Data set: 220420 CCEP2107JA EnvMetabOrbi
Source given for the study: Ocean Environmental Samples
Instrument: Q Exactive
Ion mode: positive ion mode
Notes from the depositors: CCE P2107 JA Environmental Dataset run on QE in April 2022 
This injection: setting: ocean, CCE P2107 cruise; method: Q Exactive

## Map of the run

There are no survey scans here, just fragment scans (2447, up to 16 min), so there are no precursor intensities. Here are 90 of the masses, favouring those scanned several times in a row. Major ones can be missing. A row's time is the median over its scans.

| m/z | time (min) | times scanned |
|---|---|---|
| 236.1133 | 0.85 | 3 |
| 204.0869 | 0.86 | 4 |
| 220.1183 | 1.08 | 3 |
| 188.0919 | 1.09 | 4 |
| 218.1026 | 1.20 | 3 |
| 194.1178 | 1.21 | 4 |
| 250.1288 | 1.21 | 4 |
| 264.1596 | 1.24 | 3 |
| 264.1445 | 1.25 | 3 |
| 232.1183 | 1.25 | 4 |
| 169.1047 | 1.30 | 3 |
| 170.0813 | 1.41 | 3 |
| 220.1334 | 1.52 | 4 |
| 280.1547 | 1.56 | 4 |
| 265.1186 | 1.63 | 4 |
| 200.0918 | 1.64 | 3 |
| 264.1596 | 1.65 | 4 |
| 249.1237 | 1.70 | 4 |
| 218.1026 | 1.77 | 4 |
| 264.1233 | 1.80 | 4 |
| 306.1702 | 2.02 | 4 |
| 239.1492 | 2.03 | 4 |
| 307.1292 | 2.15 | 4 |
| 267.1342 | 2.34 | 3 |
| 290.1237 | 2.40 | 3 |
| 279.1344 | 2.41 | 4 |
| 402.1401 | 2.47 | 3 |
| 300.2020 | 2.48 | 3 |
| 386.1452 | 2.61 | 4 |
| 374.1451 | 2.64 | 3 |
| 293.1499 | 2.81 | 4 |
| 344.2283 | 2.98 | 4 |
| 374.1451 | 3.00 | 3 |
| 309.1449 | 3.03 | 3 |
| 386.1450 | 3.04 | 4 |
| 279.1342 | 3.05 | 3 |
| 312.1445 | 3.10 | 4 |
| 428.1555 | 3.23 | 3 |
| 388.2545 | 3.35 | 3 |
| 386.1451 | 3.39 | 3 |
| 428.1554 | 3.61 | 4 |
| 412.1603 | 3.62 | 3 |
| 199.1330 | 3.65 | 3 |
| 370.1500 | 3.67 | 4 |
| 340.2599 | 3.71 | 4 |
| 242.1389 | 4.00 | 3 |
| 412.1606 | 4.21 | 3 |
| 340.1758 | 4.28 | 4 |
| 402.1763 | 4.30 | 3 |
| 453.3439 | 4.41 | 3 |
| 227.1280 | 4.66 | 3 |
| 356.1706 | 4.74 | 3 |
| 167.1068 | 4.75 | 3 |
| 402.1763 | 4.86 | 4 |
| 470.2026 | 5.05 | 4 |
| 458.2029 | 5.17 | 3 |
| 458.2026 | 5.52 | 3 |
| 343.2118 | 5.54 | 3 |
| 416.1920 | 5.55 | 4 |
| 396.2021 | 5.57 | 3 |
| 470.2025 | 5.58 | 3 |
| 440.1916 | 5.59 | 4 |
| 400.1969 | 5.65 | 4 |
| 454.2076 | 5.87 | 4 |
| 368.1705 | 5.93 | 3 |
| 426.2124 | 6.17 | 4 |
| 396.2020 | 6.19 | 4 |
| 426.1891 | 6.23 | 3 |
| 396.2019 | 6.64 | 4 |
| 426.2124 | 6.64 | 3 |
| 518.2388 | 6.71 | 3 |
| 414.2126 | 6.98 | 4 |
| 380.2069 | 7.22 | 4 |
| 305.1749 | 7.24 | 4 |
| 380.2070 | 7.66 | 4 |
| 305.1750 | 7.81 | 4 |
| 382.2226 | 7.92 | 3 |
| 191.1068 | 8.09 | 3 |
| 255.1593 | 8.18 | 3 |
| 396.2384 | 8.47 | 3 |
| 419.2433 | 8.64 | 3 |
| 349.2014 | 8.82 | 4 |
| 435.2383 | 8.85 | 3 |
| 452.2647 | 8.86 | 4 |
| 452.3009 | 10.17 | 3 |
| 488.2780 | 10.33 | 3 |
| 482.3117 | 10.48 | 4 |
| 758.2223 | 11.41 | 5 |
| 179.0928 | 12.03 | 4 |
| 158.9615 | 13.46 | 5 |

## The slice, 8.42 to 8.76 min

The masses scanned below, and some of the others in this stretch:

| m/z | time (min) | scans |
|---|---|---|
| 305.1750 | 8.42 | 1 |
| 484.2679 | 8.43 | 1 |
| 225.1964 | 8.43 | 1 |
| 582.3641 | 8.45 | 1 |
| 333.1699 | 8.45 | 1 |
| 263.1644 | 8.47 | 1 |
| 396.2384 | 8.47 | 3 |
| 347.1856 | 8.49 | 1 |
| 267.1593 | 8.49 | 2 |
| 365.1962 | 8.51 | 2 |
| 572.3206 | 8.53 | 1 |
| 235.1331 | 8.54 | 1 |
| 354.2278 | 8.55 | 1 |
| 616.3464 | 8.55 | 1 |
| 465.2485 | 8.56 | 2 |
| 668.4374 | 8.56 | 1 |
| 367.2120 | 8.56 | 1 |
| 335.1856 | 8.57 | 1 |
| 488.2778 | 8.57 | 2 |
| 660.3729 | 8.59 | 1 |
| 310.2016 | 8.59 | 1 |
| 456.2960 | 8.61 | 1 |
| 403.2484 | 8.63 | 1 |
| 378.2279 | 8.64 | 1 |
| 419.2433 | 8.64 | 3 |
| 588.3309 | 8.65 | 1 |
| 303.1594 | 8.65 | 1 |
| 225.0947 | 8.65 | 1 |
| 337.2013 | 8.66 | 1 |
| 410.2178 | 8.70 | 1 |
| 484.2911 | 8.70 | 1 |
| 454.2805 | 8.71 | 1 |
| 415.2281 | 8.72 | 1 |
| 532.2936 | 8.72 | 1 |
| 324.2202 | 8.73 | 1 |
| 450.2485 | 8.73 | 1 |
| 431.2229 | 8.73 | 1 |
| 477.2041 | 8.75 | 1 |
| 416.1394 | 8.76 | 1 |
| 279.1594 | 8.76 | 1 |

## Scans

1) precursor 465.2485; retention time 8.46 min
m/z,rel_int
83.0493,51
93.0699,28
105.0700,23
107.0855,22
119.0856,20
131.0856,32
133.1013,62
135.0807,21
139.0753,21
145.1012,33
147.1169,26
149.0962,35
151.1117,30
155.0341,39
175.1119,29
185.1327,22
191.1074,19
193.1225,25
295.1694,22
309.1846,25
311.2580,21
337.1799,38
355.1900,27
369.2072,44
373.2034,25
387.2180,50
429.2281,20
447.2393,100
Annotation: Assigned product ions: 447.2393 C25H35O7+, 387.2180 C23H31O5+, 369.2072 C23H29O4+, 337.1799 C22H25O3+, 155.0341 C7H7O4+, 83.0493 C5H7O+. Ion formula C25H37O8+; adduct and structure open. Estimated probability 0.99.

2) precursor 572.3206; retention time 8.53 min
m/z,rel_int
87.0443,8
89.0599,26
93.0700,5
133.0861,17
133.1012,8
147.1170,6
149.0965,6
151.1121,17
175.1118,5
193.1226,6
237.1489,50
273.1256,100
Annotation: Small ions: 151.1121 C10H15O+, 147.1170 C11H15+, 89.0599 C4H9O2+, 87.0443 C4H7O2+. Possible markers: 89.0599 (polyethylene glycol unit). No confident formula. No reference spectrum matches.

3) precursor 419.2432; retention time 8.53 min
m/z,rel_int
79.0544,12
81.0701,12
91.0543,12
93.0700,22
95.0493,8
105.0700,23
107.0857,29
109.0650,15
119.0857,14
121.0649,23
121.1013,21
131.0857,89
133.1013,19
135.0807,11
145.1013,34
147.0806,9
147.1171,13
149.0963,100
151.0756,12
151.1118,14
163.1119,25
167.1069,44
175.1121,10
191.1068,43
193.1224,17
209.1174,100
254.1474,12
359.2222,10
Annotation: Ion formula C24H35O6+; adduct and structure open. Estimated probability 0.99.

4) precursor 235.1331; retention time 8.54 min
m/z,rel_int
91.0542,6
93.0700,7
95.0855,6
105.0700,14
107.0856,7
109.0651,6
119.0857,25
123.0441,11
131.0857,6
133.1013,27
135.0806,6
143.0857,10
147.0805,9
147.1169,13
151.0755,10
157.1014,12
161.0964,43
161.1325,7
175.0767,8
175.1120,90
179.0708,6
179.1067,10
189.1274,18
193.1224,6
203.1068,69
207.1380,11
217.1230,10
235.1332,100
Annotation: Ion formula C14H19O3+; adduct and structure open. Estimated probability 1.00.

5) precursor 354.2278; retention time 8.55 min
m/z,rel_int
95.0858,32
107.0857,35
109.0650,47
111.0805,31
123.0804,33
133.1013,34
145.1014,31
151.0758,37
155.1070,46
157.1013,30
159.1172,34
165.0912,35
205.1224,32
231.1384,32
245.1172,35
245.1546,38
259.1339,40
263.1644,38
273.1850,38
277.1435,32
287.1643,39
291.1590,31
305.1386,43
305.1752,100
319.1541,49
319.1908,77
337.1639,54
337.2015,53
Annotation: C19H32NO5+; most likely C19H28O5 as [M+NH4]+. No structure assigned. Estimated probability 0.99.

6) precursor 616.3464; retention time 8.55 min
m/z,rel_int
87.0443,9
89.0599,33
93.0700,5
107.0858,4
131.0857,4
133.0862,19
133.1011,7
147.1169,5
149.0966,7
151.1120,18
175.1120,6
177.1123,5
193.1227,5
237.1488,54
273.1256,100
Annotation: Small ions: 151.1120 C10H15O+, 147.1169 C11H15+, 89.0599 C4H9O2+, 87.0443 C4H7O2+. Possible markers: 89.0599 (polyethylene glycol unit). Formula candidates: C27H55NO12P+, score 0.70; C32H51NNaO9+, score 0.28. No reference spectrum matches.

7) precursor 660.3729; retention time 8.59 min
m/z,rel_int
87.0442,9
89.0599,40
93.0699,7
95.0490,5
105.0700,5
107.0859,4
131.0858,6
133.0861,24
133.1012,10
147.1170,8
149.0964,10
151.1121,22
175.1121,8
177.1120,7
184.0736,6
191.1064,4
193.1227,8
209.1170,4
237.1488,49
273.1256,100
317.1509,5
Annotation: Best ion formula, uncertain: C32H50N7O8+. The call may need more than this one scan. Estimated probability 0.76.
Ranked candidates for C32H49N7O8 [M+H]+:
  CC(C)C(NC(=O)C1CCCN1C(=O)C1CCCN1C(=O)C1CCCN1C(=O)CN)C(=O)N1CCCC1C(=O)N1CCCC1C(=O)O (in silico): 0.11
  none of these: 0.89

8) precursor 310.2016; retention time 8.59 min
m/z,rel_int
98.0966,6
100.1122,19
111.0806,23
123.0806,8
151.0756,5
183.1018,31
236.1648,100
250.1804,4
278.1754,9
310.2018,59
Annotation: Ion formula C17H28NO4+; adduct and structure open. Estimated probability 1.00.

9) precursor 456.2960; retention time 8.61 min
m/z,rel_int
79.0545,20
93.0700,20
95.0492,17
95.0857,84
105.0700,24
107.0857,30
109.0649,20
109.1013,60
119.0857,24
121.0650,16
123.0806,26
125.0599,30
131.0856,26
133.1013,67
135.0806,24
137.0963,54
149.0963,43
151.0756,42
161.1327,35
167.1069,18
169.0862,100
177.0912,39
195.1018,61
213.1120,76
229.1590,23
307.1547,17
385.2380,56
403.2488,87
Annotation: C24H42NO7+; most likely C24H38O7 as [M+NH4]+. No structure assigned. Estimated probability 0.98.

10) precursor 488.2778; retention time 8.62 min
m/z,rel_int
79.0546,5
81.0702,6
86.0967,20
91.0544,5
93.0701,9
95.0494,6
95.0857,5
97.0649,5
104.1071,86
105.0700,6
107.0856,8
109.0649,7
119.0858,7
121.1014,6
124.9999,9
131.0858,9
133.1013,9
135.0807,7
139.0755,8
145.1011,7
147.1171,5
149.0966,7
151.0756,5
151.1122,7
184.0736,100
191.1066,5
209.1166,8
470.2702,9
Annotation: lysophosphatidylcholine; LPC 16:4; C24H42NO7P; [M+H]+.

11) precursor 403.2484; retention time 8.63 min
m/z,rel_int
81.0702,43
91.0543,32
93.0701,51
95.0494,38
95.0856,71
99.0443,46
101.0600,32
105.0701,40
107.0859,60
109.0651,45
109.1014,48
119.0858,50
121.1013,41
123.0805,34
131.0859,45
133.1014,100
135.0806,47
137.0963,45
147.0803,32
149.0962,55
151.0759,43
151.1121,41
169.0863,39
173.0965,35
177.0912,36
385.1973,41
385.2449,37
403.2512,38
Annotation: Comes out with scan 9, and together they fit one molecule, C24H38O7, as [M+NH4]+ there and [M+H-2H2O]+ here. That would make the ion C24H35O5+.

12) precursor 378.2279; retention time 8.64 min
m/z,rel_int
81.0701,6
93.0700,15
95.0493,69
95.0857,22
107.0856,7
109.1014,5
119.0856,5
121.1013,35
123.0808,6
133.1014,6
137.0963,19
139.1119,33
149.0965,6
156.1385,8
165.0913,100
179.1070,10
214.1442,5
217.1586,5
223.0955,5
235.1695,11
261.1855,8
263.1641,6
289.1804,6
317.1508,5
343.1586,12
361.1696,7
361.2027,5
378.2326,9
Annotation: Ion formula C21H32NO5+; adduct and structure open. Estimated probability 1.00.

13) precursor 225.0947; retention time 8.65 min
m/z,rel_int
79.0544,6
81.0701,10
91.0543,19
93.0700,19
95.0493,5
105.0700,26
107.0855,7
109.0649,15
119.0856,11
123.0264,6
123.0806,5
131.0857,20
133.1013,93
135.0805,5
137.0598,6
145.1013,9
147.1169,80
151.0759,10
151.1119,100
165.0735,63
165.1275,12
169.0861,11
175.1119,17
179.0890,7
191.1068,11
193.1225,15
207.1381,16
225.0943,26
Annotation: Best ion formula, uncertain: C12H17O2S+. Estimated probability 0.72.

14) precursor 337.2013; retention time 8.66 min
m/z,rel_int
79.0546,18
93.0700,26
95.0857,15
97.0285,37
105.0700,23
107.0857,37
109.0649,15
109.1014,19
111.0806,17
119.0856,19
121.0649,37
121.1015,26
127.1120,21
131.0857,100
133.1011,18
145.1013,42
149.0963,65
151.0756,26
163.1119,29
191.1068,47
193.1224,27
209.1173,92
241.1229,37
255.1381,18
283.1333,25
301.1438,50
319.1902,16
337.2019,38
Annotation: Fragment formulas: 209.1173 C12H17O3+, 191.1068 C12H15O2+, 121.0649 C8H9O+, 97.0285 C5H5O2+. Ion formula C19H29O5+; adduct and structure open. Estimated probability 0.98.

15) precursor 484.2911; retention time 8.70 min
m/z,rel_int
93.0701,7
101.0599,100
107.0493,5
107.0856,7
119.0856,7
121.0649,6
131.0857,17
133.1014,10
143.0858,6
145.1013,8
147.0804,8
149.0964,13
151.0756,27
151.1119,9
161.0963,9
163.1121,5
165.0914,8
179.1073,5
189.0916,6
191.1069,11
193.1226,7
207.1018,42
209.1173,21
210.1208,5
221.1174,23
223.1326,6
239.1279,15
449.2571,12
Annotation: Peaks explained: 207.1018 C12H15O3+, 151.0756 C9H11O2+, 101.0599 C5H9O2+. C25H42NO8+; most likely C25H38O8 as [M+NH4]+. No structure assigned. Estimated probability 0.97.

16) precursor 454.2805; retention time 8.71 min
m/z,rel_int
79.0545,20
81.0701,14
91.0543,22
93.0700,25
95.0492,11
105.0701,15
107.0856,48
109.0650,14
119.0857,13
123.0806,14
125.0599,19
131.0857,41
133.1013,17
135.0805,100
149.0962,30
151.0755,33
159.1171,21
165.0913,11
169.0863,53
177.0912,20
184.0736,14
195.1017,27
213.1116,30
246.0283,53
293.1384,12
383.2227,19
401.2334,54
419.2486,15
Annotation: C24H40NO7+; most likely C24H36O7 as [M+NH4]+. No structure assigned. Estimated probability 0.97.

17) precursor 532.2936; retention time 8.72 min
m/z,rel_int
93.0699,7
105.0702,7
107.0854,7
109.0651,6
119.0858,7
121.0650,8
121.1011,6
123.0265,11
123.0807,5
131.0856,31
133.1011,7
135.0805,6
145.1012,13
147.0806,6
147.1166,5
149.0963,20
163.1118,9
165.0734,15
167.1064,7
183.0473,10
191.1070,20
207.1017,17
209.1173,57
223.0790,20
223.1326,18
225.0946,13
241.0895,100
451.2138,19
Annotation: Formula candidates: C26H46NO8S+, score 0.77. The first would be C26H45NO8S as [M+H]+. Assuming C26H46NO8S+: fragment formulas: 241.0895 C12H17O3S+, 209.1173 C12H17O3+. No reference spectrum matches.

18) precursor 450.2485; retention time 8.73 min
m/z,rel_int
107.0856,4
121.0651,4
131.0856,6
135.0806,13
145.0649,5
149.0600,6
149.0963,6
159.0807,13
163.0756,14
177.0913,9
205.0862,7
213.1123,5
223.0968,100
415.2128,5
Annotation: Assigned product ions: 223.0968 C12H15O4+, 163.0756 C10H11O2+, 159.0807 C11H11O+. C24H36NO7+; most likely C24H32O7 as [M+NH4]+. No structure assigned. Estimated probability 0.97.

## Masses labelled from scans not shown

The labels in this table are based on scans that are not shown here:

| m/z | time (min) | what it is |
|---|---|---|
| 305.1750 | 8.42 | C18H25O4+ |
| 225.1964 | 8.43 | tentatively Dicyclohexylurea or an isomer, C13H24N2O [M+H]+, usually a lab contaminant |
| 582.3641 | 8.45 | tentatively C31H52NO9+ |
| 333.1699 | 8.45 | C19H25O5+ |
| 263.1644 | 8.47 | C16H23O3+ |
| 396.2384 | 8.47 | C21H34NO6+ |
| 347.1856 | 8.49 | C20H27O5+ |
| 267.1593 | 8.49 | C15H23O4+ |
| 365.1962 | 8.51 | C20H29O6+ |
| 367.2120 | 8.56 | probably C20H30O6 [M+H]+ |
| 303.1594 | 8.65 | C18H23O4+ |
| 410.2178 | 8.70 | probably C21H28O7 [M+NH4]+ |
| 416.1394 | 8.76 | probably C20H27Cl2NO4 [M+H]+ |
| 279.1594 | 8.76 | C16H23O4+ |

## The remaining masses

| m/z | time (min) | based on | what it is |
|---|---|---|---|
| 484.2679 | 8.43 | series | probably an ethoxylated polymer, in a series with steps of C2H4O |
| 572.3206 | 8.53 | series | probably an ethoxylated polymer, in a series with steps of C2H4O |
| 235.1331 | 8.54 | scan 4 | C14H19O3+ |
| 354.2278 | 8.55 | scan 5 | probably C19H28O5 [M+NH4]+ |
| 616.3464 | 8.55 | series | probably an ethoxylated polymer, in a series with steps of C2H4O |
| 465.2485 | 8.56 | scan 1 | C25H37O8+ |
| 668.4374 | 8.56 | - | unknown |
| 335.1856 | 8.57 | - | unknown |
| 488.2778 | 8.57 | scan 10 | LPC 16:4, C24H42NO7P [M+H]+ |
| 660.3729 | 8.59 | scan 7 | tentatively C32H50N7O8+ |
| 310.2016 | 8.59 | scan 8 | C17H28NO4+ |
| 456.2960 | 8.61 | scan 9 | probably C24H38O7 [M+NH4]+ |
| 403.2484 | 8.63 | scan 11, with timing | probably [M+H-2H2O]+ of the molecule that gives 456.2960 (C24H38O7) |
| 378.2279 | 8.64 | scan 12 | C21H32NO5+ |
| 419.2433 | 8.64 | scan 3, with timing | probably [M+H-H2O]+ of the molecule that gives 454.2805 (C24H36O7) |
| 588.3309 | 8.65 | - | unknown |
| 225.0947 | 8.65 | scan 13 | tentatively C12H17O2S+ |
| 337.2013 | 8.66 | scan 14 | C19H29O5+ |
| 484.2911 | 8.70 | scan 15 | probably C25H38O8 [M+NH4]+ |
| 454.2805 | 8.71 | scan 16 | probably C24H36O7 [M+NH4]+ |
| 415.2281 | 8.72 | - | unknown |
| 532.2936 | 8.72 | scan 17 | unknown |
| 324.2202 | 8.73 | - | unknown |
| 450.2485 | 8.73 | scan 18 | probably C24H32O7 [M+NH4]+ |
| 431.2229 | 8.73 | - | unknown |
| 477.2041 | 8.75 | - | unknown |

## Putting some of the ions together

- At 8.61 min, 2 masses probably come from one molecule, C24H38O7: 456.2960 [M+NH4]+ and 403.2484 [M+H-2H2O]+.
- At 8.71 min, 2 masses probably come from one molecule, C24H36O7: 454.2805 [M+NH4]+ and 419.2433 [M+H-H2O]+.